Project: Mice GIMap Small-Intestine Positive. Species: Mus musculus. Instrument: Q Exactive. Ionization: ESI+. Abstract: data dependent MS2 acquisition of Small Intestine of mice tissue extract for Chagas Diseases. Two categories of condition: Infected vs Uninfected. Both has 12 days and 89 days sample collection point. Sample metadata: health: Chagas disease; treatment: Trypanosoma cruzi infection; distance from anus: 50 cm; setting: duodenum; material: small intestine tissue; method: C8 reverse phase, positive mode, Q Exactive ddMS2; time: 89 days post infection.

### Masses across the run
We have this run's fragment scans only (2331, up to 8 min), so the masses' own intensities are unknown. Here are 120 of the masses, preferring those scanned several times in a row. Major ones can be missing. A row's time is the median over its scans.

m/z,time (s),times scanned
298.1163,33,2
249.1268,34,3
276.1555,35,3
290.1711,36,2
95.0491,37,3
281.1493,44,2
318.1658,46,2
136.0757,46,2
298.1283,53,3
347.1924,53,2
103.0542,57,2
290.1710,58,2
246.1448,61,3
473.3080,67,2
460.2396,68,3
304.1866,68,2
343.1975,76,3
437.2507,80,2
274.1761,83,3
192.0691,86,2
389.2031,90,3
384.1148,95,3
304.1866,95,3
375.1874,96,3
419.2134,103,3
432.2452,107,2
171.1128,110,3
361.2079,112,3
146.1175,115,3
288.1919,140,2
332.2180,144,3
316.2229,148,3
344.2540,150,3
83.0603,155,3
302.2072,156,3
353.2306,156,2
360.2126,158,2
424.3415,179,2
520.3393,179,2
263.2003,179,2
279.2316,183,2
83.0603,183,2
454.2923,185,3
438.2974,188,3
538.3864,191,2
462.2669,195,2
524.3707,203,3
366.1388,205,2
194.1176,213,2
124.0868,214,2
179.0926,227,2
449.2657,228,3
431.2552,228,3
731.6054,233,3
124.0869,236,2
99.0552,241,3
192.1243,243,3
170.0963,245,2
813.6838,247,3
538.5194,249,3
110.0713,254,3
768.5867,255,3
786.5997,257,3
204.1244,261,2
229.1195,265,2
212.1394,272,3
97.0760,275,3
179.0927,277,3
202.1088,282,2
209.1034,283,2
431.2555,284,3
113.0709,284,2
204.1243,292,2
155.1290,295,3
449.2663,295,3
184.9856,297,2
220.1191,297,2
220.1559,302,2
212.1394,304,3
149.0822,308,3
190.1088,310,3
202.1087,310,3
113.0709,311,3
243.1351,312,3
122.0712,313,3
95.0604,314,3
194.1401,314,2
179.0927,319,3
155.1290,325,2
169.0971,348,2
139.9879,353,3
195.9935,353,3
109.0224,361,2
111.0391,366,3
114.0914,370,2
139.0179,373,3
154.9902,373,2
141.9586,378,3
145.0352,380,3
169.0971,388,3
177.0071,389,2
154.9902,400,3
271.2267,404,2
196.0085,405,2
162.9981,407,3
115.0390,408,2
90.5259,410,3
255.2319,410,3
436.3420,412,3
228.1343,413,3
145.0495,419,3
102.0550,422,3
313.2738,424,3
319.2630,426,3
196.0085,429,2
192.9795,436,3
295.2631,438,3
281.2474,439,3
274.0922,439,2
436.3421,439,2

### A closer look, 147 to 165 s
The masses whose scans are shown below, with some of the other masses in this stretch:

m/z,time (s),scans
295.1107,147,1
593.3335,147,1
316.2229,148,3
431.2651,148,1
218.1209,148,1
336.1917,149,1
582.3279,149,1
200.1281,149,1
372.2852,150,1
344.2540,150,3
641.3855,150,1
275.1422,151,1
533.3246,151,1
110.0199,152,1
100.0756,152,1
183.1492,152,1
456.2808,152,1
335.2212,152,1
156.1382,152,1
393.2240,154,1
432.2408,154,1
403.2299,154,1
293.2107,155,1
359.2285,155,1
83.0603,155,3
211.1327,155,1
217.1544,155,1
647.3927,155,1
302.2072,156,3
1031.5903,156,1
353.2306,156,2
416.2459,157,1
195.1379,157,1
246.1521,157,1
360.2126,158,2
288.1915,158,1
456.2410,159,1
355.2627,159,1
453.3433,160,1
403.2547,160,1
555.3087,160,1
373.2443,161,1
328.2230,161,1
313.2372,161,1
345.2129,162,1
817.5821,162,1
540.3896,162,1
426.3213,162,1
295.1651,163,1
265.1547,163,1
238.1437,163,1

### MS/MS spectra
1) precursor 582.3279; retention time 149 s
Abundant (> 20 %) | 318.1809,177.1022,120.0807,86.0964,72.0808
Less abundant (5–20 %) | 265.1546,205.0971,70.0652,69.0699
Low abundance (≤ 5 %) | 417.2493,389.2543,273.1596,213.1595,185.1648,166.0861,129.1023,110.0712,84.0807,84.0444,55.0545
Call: C31H44N5O6+; most likely C31H43N5O6 as [M+H]+. No structure assigned. (p = 0.99).
Peaks: 69.0699: C5H9+; 70.0652: C4H8N+; 72.0808: C4H10N+; 86.0964: C5H12N+; 120.0807: C8H10N+; 177.1022: C10H13N2O+; 205.0971: C11H13N2O2+; 213.1595: C11H21N2O2+; 265.1546: C14H21N2O3+; 318.1809: C17H24N3O3+; 417.2493: C22H33N4O4+ loss of C9H11NO2
Structure candidates for C31H43N5O6 [M+H]+, most likely first: CCC(C)C(NC(=O)C(Cc1ccccc1)NC(=O)CN)C(=O)NC(C(=O)NC(Cc1ccccc1)C(=O)O)C(C)C (in silico): 0.20; not listed: 0.80

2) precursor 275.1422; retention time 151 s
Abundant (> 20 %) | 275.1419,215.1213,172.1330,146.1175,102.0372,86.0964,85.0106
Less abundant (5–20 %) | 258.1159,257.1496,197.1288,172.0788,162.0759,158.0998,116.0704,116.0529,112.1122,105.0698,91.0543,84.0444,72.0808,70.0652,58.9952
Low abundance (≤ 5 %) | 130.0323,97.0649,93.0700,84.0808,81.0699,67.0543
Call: C12H23N2O3S+; most likely C12H22N2O3S as [M+H]+. No structure assigned. (p = 0.71). Class: Carboxylic acids and derivatives.
Peaks: 58.9952: C2H3S+; 67.0543: C5H7+; 70.0652: C4H8N+; 72.0808: C4H10N+; 81.0699: C6H9+ loss of C6H14N2O3S; 84.0444: C4H6NO+ loss of C8H17NO2S; 84.0808: C5H10N+ loss of C7H13NO3S; 85.0106: C4H5S+ loss of C8H18N2O3; 86.0964: C5H12N+ loss of C7H11NO3S; 91.0543: C7H7+; 93.0700: C7H9+ loss of C5H14N2O3S; 97.0649: C6H9O+ loss of C6H14N2O2S; 102.0372: C4H8NS+ loss of C8H15NO3; 105.0698: C8H9+; 112.1122: C7H14N+ loss of C5H9NO3S; 116.0529: C5H10NS+ loss of C7H13NO3; 116.0704: C5H10NO2+ loss of C7H13NOS; 130.0323: C5H8NOS+ loss of C7H15NO2; 146.1175: C7H16NO2+ loss of C5H7NOS; 158.0998: C8H16NS+ loss of C4H7NO3; 172.0788: C8H14NOS+ loss of C4H9NO2; 172.1330: C9H18NO2+ loss of C3H5NOS; 197.1288: C10H17N2O2+ loss of C2H6OS; 215.1213: C10H19N2OS+ loss of C2H4O2; 258.1159: C12H20NO3S+ loss of NH3; 275.1419: C12H23N2O3S+ precursor

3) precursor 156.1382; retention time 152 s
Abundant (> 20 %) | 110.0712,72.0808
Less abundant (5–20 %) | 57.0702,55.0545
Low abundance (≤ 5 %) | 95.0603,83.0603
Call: Ion formula C9H18NO+; adduct and structure open. May be an in-source fragment. (p = 1.00).
Peaks: 55.0545: C4H7+ loss of C5H11NO; 57.0702: C4H9+ loss of C5H9NO; 72.0808: C4H10N+ loss of C5H8O

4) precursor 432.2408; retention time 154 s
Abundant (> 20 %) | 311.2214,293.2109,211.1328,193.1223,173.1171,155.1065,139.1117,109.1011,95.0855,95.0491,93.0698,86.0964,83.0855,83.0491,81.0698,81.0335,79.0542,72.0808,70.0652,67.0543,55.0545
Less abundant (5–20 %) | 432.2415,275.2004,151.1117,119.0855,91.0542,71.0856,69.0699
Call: Ion formula probably C21H38NO6S+. Another ion of the same compound would help confirm this. (p = 0.83).
Peaks: 55.0545: C4H7+; 67.0543: C5H7+; 69.0699: C5H9+; 70.0652: C4H8N+; 71.0856: C5H11+; 72.0808: C4H10N+; 79.0542: C6H7+; 81.0335: C5H5O+; 81.0698: C6H9+; 83.0491: C5H7O+; 83.0855: C6H11+; 86.0964: C5H12N+; 91.0542: C7H7+; 93.0698: C7H9+; 95.0491: C6H7O+; 95.0855: C7H11+; 109.1011: C8H13+; 119.0855: C9H11+; 139.1117: C9H15O+; 151.1117: C10H15O+; 155.1065: C9H15O2+; 173.1171: C9H17O3+; 193.1223: C12H17O2+; 211.1328: C12H19O3+; 275.2004: C18H27O2+; 293.2109: C18H29O3+ loss of C3H9NO3S; 311.2214: C18H31O4+ loss of C3H7NO2S; 432.2415: C21H38NO6S+ precursor

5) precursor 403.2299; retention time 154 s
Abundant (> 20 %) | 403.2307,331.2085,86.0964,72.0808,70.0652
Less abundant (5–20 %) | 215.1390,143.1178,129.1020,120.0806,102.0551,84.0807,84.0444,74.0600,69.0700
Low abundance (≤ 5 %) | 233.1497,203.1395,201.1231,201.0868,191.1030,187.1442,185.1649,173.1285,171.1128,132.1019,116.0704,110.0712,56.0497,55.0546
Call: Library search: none. Candidate ion formulas, none certain: C16H31N6O6+ 0.41. Small ions: 143.1178 C7H15N2O+, 129.1020 C6H13N2O+, 120.0806 C8H10N+, 102.0551 C4H8NO2+, 86.0964 C5H12N+, 84.0807 C5H10N+, 84.0444 C4H6NO+, 74.0600 C3H8NO+, 72.0808 C4H10N+, 70.0652 C4H8N+, 69.0700 C5H9+. Often a marker: 86.0964 (leucine or isoleucine immonium), 70.0652 (proline immonium); isomers are possible.

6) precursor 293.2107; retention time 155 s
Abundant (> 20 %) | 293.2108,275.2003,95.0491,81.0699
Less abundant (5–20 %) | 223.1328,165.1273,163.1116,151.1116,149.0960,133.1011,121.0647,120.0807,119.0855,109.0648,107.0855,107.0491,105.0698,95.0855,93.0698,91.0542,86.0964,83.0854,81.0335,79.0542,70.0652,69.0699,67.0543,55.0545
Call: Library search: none. Formula: undetermined. Precursor loses H2O to 275.2003. Small ions: 165.1273 C11H17O+, 163.1116 C11H15O+, 151.1116 C10H15O+, 149.0960 C10H13O+, 133.1011 C10H13+, 121.0647 C8H9O+, 119.0855 C9H11+, 109.0648 C7H9O+, 107.0855 C8H11+, 107.0491 C7H7O+, 105.0698 C8H9+, 95.0855 C7H11+, 95.0491 C6H7O+, 93.0698 C7H9+, 91.0542 C7H7+, 86.0964 C5H12N+, 83.0854 C6H11+, 81.0699 C6H9+, 81.0335 C5H5O+, 79.0542 C6H7+, 70.0652 C4H8N+, 69.0699 C5H9+, 67.0543 C5H7+, 55.0545 C4H7+. Often a marker: 91.0542 (benzyl or tropylium), 86.0964 (leucine or isoleucine immonium), 70.0652 (proline immonium); isomers are possible.

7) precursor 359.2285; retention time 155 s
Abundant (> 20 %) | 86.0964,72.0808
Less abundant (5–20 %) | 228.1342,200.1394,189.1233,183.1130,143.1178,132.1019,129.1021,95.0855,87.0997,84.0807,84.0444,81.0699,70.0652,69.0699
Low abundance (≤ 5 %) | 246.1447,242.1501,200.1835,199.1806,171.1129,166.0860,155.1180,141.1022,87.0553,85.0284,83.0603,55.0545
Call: C16H31N4O5+; most likely C16H30N4O5 as [M+H]+. No structure assigned. (p = 0.95). Class: Polypeptides.
Peaks: 69.0699: C5H9+; 70.0652: C4H8N+; 72.0808: C4H10N+; 81.0699: C6H9+; 84.0444: C4H6NO+; 84.0807: C5H10N+; 85.0284: C4H5O2+; 86.0964: C5H12N+; 95.0855: C7H11+; 129.1021: C6H13N2O+; 132.1019: C6H14NO2+; 141.1022: C7H13N2O+; 143.1178: C7H15N2O+; 155.1180: C8H15N2O+; 171.1129: C8H15N2O2+ loss of C8H16N2O3; 183.1130: C9H15N2O2+ loss of C7H16N2O3; 189.1233: C8H17N2O3+ loss of C8H14N2O2; 200.1394: C9H18N3O2+ loss of C7H13NO3; 228.1342: C10H18N3O3+ loss of C6H13NO2
Structure candidates for C16H30N4O5 [M+H]+, most likely first: Asn-Ile-Ile, CCC(C)C(NC(=O)C(NC(=O)C(N)CC(N)=O)C(C)CC)C(=O)O: 0.10; Asn-Ile-Leu, CCC(C)C(NC(=O)C(N)CC(N)=O)C(=O)NC(CC(C)C)C(=O)O: 0.04; Asn-Leu-Ile, CCC(C)C(NC(=O)C(CC(C)C)NC(=O)C(N)CC(N)=O)C(=O)O: 0.04; not listed: 0.82

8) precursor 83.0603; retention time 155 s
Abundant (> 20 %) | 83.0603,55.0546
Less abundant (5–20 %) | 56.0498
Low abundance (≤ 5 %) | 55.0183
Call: C4H7N2+; most likely C4H6N2 as [M+H]+. No structure assigned.

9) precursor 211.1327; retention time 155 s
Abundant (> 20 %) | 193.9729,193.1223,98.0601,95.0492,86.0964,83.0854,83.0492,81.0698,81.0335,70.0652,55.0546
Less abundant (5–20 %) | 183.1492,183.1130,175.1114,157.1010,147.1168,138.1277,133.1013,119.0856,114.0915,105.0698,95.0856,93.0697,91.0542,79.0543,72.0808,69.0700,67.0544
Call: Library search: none. Formula: undetermined. Precursor loses H2O to 193.1223, 2 H2O to 175.1114, 3 H2O to 157.1010, CH2O2 + H2O to 147.1168. Small ions: 147.1168 C11H15+, 138.1277 C9H16N+, 133.1013 C10H13+, 119.0856 C9H11+, 105.0698 C8H9+, 95.0856 C7H11+, 95.0492 C6H7O+, 93.0697 C7H9+, 91.0542 C7H7+, 86.0964 C5H12N+, 83.0854 C6H11+, 83.0492 C5H7O+, 81.0698 C6H9+, 81.0335 C5H5O+, 79.0543 C6H7+, 72.0808 C4H10N+, 69.0700 C5H9+, 67.0544 C5H7+, 55.0546 C4H7+. Often a marker: 91.0542 (benzyl or tropylium), 86.0964 (leucine or isoleucine immonium); isomers are possible.

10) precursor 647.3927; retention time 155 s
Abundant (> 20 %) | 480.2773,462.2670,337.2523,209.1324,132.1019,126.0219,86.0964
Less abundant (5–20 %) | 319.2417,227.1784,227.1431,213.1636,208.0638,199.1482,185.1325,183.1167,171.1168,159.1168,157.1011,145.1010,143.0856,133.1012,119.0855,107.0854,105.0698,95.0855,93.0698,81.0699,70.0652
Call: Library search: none. Formula: undetermined. Small ions: 171.1168 C13H15+, 159.1168 C12H15+, 157.1011 C12H13+, 145.1010 C11H13+, 143.0856 C11H11+, 133.1012 C10H13+, 132.1019 C6H14NO2+, 119.0855 C9H11+, 107.0854 C8H11+, 105.0698 C8H9+, 95.0855 C7H11+, 93.0698 C7H9+, 86.0964 C5H12N+, 81.0699 C6H9+, 70.0652 C4H8N+. Often a marker: 86.0964 (leucine or isoleucine immonium), 70.0652 (proline immonium); isomers are possible.

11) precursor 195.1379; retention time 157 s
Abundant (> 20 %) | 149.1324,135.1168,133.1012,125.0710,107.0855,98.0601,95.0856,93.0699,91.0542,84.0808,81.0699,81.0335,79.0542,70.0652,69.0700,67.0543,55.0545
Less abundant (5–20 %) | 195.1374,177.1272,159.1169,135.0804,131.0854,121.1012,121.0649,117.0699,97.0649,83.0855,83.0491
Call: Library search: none. Formula: undetermined. Precursor loses H2O to 177.1272, 2 H2O to 159.1169, CH2O2 to 149.1324, C2H4O2 to 135.1168. Small ions: 149.1324 C11H17+, 135.1168 C10H15+, 135.0804 C9H11O+, 133.1012 C10H13+, 125.0710 C6H9N2O+, 121.1012 C9H13+, 121.0649 C8H9O+, 107.0855 C8H11+, 97.0649 C6H9O+, 95.0856 C7H11+, 93.0699 C7H9+, 91.0542 C7H7+, 83.0855 C6H11+, 83.0491 C5H7O+, 81.0699 C6H9+, 81.0335 C5H5O+, 79.0542 C6H7+, 69.0700 C5H9+, 67.0543 C5H7+, 55.0545 C4H7+. Often a marker: 91.0542 (benzyl or tropylium); isomers are possible.

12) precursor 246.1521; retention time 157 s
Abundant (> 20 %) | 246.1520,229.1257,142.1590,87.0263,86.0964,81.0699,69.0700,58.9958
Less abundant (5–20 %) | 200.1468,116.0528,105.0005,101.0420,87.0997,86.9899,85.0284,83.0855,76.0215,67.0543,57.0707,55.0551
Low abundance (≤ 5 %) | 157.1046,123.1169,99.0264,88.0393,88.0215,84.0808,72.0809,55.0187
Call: Tentatively 2-octyl-1,3-thiazolidine-4-carboxylic acid, CCCCCCCCC1NC(C(=O)O)CS1 (C12H23NO2S, [M+H]+). (p = 0.63). Class: Carboxylic acids and derivatives.
Peaks: 55.0187: C3H3O+ loss of C9H21NOS; 55.0551: C4H7+ loss of C8H17NO2S; 57.0707: C4H9+ loss of C8H15NO2S; 58.9958: C2H3S+ loss of C10H21NO2; 67.0543: C5H7+ loss of C7H17NO2S; 69.0700: C5H9+ loss of C7H15NO2S; 72.0809: C4H10N+ loss of C8H14O2S; 76.0215: C2H6NS+ loss of C10H18O2; 81.0699: C6H9+ loss of C6H15NO2S; 83.0855: C6H11+ loss of C6H13NO2S; 84.0808: C5H10N+ loss of C7H14O2S; 85.0284: C4H5O2+ loss of C8H19NS; 86.0964: C5H12N+ loss of C7H12O2S; 86.9899: C3H3OS+ loss of C9H21NO; 87.0263: C4H7S+ loss of C8H17NO2; 88.0215: C3H6NS+ loss of C9H18O2; 88.0393: C3H6NO2+ loss of C9H18S; 99.0264: C5H7S+ loss of C7H17NO2; 101.0420: C5H9S+ loss of C7H15NO2; 105.0005: C3H5O2S+ loss of C9H19N; 116.0528: C5H10NS+ loss of C7H14O2; 123.1169: C9H15+ loss of C3H9NO2S; 142.1590: C9H20N+ loss of C3H4O2S; 157.1046: C9H17S+ loss of C3H7NO2; 200.1468: C11H22NS+ loss of CH2O2; 229.1257: C12H21O2S+ loss of NH3; 246.1520: C12H24NO2S+ precursor
Structure candidates for C12H23NO2S [M+H]+, most likely first: 2-octyl-1,3-thiazolidine-4-carboxylic acid, CCCCCCCCC1NC(C(=O)O)CS1: 0.63; not listed: 0.37

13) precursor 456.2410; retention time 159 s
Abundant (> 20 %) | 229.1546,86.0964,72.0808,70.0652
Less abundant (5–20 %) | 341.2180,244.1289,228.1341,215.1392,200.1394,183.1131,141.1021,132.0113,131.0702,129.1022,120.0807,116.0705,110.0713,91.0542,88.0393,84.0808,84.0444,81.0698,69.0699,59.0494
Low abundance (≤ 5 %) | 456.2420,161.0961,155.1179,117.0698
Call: Ion formula C23H38NO6S+; adduct and structure open. A better scan would help confirm this. (p = 0.94).
Peaks: 59.0494: C3H7O+; 69.0699: C5H9+; 70.0652: C4H8N+; 72.0808: C4H10N+; 81.0698: C6H9+; 84.0444: C4H6NO+; 84.0808: C5H10N+; 86.0964: C5H12N+; 88.0393: C3H6NO2+; 91.0542: C7H7+; 116.0705: C5H10NO2+; 117.0698: C9H9+; 120.0807: C8H10N+; 131.0702: C6H11O3+; 132.0113: C4H6NO2S+; 161.0961: C11H13O+; 456.2420: C23H38NO6S+ precursor

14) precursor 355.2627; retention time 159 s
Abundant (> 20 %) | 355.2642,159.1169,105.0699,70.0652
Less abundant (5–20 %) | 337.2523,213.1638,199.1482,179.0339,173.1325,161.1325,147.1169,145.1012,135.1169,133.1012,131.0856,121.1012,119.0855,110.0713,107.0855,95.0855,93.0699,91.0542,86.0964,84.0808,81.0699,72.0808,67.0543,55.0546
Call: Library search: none. Formula: undetermined. Precursor loses H2O to 337.2523. Small ions: 173.1325 C13H17+, 161.1325 C12H17+, 159.1169 C12H15+, 147.1169 C11H15+, 145.1012 C11H13+, 135.1169 C10H15+, 133.1012 C10H13+, 131.0856 C10H11+, 121.1012 C9H13+, 119.0855 C9H11+, 110.0713 C5H8N3+, 107.0855 C8H11+, 105.0699 C8H9+, 95.0855 C7H11+, 93.0699 C7H9+, 91.0542 C7H7+, 86.0964 C5H12N+, 84.0808 C5H10N+, 81.0699 C6H9+, 72.0808 C4H10N+, 70.0652 C4H8N+, 67.0543 C5H7+, 55.0546 C4H7+. Often a marker: 110.0713 (histidine immonium), 91.0542 (benzyl or tropylium), 86.0964 (leucine or isoleucine immonium); isomers are possible.

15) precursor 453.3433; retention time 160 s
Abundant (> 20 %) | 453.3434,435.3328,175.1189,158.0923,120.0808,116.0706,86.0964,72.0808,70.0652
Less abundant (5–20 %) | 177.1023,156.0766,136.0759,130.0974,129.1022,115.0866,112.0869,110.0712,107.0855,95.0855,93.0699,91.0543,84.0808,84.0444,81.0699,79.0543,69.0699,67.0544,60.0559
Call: C24H45N4O4+; most likely C24H44N4O4 as [M+H]+. No structure assigned. (p = 0.85). Class: Carboxylic acids and derivatives.
Peaks: 67.0544: C5H7+; 69.0699: C5H9+; 70.0652: C4H8N+; 72.0808: C4H10N+; 79.0543: C6H7+; 81.0699: C6H9+; 84.0444: C4H6NO+; 84.0808: C5H10N+; 86.0964: C5H12N+; 91.0543: C7H7+; 93.0699: C7H9+; 95.0855: C7H11+; 107.0855: C8H11+; 110.0712: C5H8N3+; 112.0869: C5H10N3+; 115.0866: C5H11N2O+; 116.0706: C5H10NO2+; 120.0808: C8H10N+; 129.1022: C6H13N2O+; 130.0974: C5H12N3O+; 136.0759: C8H10NO+; 156.0766: C6H10N3O2+; 158.0923: C6H12N3O2+; 175.1189: C6H15N4O2+; 177.1023: C10H13N2O+; 435.3328: C24H43N4O3+ loss of H2O; 453.3434: C24H45N4O4+ precursor

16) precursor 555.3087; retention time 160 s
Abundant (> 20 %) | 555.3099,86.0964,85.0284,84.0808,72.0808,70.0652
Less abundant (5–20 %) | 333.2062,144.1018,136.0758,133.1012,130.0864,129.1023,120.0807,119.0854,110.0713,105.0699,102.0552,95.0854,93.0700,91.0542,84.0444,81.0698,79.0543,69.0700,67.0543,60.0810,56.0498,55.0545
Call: Ion formula probably C26H48N2NaO7S+. Another ion of the same compound would help confirm this. (p = 0.55).
Peaks: 55.0545: C4H7+; 56.0498: C3H6N+; 60.0810: C3H10N+; 67.0543: C5H7+; 69.0700: C5H9+; 70.0652: C4H8N+; 72.0808: C4H10N+; 79.0543: C6H7+; 81.0698: C6H9+; 84.0444: C4H6NO+; 84.0808: C5H10N+; 85.0284: C4H5O2+; 86.0964: C5H12N+; 91.0542: C7H7+; 93.0700: C7H9+; 95.0854: C7H11+; 102.0552: C4H8NO2+; 105.0699: C8H9+; 119.0854: C9H11+; 120.0807: C8H10N+; 129.1023: C6H13N2O+; 130.0864: C6H12NO2+; 133.1012: C10H13+; 136.0758: C8H10NO+; 144.1018: C7H14NO2+; 555.3099: C26H48N2NaO7S+ precursor

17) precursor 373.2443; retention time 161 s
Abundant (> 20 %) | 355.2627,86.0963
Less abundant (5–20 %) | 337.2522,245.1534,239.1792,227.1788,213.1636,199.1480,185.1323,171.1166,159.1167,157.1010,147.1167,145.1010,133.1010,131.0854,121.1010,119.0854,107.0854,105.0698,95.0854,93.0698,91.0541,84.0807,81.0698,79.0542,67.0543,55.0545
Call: Ion formula C17H33N4O5+; adduct and structure open. A better scan would help confirm this. (p = 0.93).
Peaks: 55.0545: C4H7+; 67.0543: C5H7+; 79.0542: C6H7+; 81.0698: C6H9+; 84.0807: C5H10N+; 86.0963: C5H12N+; 91.0541: C7H7+; 93.0698: C7H9+; 95.0854: C7H11+; 105.0698: C8H9+; 107.0854: C8H11+; 119.0854: C9H11+; 121.1010: C9H13+; 131.0854: C10H11+; 133.1010: C10H13+; 145.1010: C11H13+; 147.1167: C11H15+; 157.1010: C12H13+; 159.1167: C12H15+; 171.1166: C13H15+; 185.1323: C14H17+; 199.1480: C15H19+

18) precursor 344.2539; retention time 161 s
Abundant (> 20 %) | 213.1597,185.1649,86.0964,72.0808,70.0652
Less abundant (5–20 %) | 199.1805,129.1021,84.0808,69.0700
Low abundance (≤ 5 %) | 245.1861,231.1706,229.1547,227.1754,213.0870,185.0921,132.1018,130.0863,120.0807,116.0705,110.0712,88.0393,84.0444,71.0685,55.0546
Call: C17H34N3O4+; most likely C17H33N3O4 as [M+H]+. No structure assigned. (p = 0.95). Class: Polypeptides.
Peaks: 55.0546: C4H7+; 69.0700: C5H9+; 70.0652: C4H8N+; 72.0808: C4H10N+; 84.0808: C5H10N+; 86.0964: C5H12N+; 110.0712: C5H8N3+; 116.0705: C5H10NO2+; 120.0807: C8H10N+; 129.1021: C6H13N2O+; 185.0921: C8H13N2O3+ loss of C9H21NO; 185.1649: C10H21N2O+ loss of C7H13NO3; 199.1805: C11H23N2O+ loss of C6H11NO3; 213.1597: C11H21N2O2+ loss of C6H13NO2
Structure candidates for C17H33N3O4 [M+H]+, most likely first: Val-Ile-Ile, CCC(C)C(NC(=O)C(NC(=O)C(N)C(C)C)C(C)CC)C(=O)O: 0.06; Val-Ile-Leu, CCC(C)C(NC(=O)C(N)C(C)C)C(=O)NC(CC(C)C)C(=O)O: 0.04; Val-Leu-Ile, CCC(C)C(NC(=O)C(CC(C)C)NC(=O)C(N)C(C)C)C(=O)O: 0.03; not listed: 0.87

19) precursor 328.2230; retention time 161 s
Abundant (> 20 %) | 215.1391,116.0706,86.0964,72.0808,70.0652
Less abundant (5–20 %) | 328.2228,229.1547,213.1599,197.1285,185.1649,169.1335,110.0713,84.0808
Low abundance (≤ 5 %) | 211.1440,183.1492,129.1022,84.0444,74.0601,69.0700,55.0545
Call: C16H30N3O4+; most likely C16H29N3O4 as [M+H]+. No structure assigned. (p = 0.99). Class: Carboxylic acids and derivatives.
Peaks: 70.0652: C4H8N+; 72.0808: C4H10N+; 84.0808: C5H10N+; 86.0964: C5H12N+; 110.0713: C5H8N3+; 116.0706: C5H10NO2+; 169.1335: C9H17N2O+ loss of C7H13NO3; 183.1492: C10H19N2O+ loss of C6H11NO3; 185.1649: C10H21N2O+ loss of C6H9NO3; 197.1285: C10H17N2O2+ loss of C6H13NO2; 211.1440: C11H19N2O2+ loss of C5H11NO2; 213.1599: C11H21N2O2+ loss of C5H9NO2; 215.1391: C10H19N2O3+ loss of C6H11NO; 229.1547: C11H21N2O3+ loss of C5H9NO; 328.2228: C16H30N3O4+ precursor
Structure candidates for C16H29N3O4 [M+H]+, most likely first: Ile-Val-Pro, CCC(C)C(N)C(=O)NC(C(=O)N1CCCC1C(=O)O)C(C)C: 0.14; Leu-Val-Pro, CC(C)CC(N)C(=O)NC(C(=O)N1CCCC1C(=O)O)C(C)C: 0.06; Val-Ile-Pro, CCC(C)C(NC(=O)C(N)C(C)C)C(=O)N1CCCC1C(=O)O: 0.06; not listed: 0.74

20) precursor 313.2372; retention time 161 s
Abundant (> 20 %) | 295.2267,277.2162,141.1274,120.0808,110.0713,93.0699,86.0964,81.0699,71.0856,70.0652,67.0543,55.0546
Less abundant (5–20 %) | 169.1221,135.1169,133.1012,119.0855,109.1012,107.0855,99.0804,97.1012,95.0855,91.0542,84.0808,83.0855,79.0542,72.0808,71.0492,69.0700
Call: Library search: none. Formula: undetermined. Precursor loses H2O to 295.2267, 2 H2O to 277.2162. Small ions: 169.1221 C10H17O2+, 141.1274 C9H17O+, 135.1169 C10H15+, 120.0808 C8H10N+, 110.0713 C5H8N3+, 109.1012 C8H13+, 107.0855 C8H11+, 99.0804 C6H11O+, 97.1012 C7H13+, 95.0855 C7H11+, 93.0699 C7H9+, 91.0542 C7H7+, 86.0964 C5H12N+, 84.0808 C5H10N+, 83.0855 C6H11+, 81.0699 C6H9+, 79.0542 C6H7+, 72.0808 C4H10N+, 71.0856 C5H11+, 71.0492 C4H7O+, 70.0652 C4H8N+, 69.0700 C5H9+, 67.0543 C5H7+, 55.0546 C4H7+. Often a marker: 120.0808 (phenylalanine immonium), 110.0713 (histidine immonium), 86.0964 (leucine or isoleucine immonium); isomers are possible.

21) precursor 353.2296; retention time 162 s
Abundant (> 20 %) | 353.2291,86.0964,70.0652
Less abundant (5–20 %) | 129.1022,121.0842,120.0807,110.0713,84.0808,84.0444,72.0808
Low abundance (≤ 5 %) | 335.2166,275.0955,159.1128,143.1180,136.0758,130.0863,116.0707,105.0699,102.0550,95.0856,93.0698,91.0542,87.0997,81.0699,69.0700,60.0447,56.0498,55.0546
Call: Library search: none. Candidate ion formulas, none certain: C16H29N6O3+ 0.79. The first would be C16H28N6O3 as [M+H]+. If C16H29N6O3+: peaks explained: 159.1128 C7H15N2O2+, 143.1180 C7H15N2O+, 136.0758 C8H10NO+, 130.0863 C6H12NO2+, 129.1022 C6H13N2O+, 120.0807 C8H10N+, 116.0707 C5H10NO2+, 110.0713 C5H8N3+, 105.0699 C8H9+, 102.0550 C4H8NO2+, 95.0856 C7H11+, 93.0698 C7H9+, 91.0542 C7H7+, 86.0964 C5H12N+, 84.0808 C5H10N+, 84.0444 C4H6NO+, 81.0699 C6H9+, 72.0808 C4H10N+, 70.0652 C4H8N+, 69.0700 C5H9+, 60.0447 C2H6NO+, 56.0498 C3H6N+, 55.0546 C4H7+.

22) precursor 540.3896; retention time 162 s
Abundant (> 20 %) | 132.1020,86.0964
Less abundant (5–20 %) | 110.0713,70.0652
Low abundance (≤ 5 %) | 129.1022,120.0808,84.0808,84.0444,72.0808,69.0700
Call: Ion formula probably C30H54NO7+. Another ion of the same compound would help confirm this. (p = 0.64).
Peaks: 70.0652: C4H8N+; 72.0808: C4H10N+; 84.0808: C5H10N+; 86.0964: C5H12N+; 132.1020: C6H14NO2+

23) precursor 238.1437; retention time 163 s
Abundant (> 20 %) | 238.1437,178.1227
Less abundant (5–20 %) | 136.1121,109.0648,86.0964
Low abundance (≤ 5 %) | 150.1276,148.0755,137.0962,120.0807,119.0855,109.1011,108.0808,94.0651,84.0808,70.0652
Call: C13H20NO3+; most likely C13H19NO3 as [M+H]+. No structure assigned. (p = 0.86).
Peaks: 86.0964: C5H12N+ loss of C8H8O3; 109.0648: C7H9O+ loss of C6H11NO2; 136.1121: C9H14N+ loss of C4H6O3; 137.0962: C9H13O+ loss of C4H7NO2; 178.1227: C11H16NO+ loss of C2H4O2; 238.1437: C13H20NO3+ precursor

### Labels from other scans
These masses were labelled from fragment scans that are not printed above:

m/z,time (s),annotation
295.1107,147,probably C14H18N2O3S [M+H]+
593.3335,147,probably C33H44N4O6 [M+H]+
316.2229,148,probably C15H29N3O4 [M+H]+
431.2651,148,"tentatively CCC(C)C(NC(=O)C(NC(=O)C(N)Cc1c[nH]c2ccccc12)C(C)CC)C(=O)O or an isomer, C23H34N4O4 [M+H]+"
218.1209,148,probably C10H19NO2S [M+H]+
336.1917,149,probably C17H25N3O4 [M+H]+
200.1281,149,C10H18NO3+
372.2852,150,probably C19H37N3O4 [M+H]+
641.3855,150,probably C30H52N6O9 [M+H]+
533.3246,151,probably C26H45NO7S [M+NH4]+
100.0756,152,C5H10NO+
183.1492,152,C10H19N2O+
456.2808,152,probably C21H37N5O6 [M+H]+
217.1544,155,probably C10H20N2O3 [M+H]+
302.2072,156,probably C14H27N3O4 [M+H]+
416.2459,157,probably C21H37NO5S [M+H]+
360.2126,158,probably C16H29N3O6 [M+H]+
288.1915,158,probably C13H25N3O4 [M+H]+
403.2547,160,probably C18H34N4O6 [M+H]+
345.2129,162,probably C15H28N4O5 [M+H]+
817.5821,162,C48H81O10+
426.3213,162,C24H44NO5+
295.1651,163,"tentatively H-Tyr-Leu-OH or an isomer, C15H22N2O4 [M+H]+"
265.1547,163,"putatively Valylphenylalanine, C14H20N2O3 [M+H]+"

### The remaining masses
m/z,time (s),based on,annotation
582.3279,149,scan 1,probably C31H43N5O6 [M+H]+
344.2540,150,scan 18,probably C17H33N3O4 [M+H]+
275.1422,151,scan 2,probably C12H22N2O3S [M+H]+
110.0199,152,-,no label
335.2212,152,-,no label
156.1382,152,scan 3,C9H18NO+
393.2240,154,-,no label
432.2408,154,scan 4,tentatively C21H38NO6S+
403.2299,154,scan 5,no label
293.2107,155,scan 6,no label
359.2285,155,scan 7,probably C16H30N4O5 [M+H]+
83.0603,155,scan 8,probably C4H6N2 [M+H]+
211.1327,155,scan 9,no label
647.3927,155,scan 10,no label
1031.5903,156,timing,probably [2M+H]+ of the molecule that gives 533.3246 (C26H45NO7S)
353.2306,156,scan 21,no label
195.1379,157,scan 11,no label
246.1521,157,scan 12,"tentatively 2-octyl-1,3-thiazolidine-4-carboxylic acid, C12H23NO2S [M+H]+"
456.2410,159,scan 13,probably C23H38NO6S+
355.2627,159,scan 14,no label
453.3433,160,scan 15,probably C24H44N4O4 [M+H]+
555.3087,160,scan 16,tentatively C26H48N2NaO7S+
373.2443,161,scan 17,probably C17H33N4O5+
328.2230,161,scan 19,probably C16H29N3O4 [M+H]+
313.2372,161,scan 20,no label
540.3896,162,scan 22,tentatively C30H54NO7+
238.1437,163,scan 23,probably C13H19NO3 [M+H]+

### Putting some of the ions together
- At 151 s, 2 masses probably come from one molecule, C26H45NO7S: 533.3246 [M+NH4]+ and 1031.5903 [2M+H]+.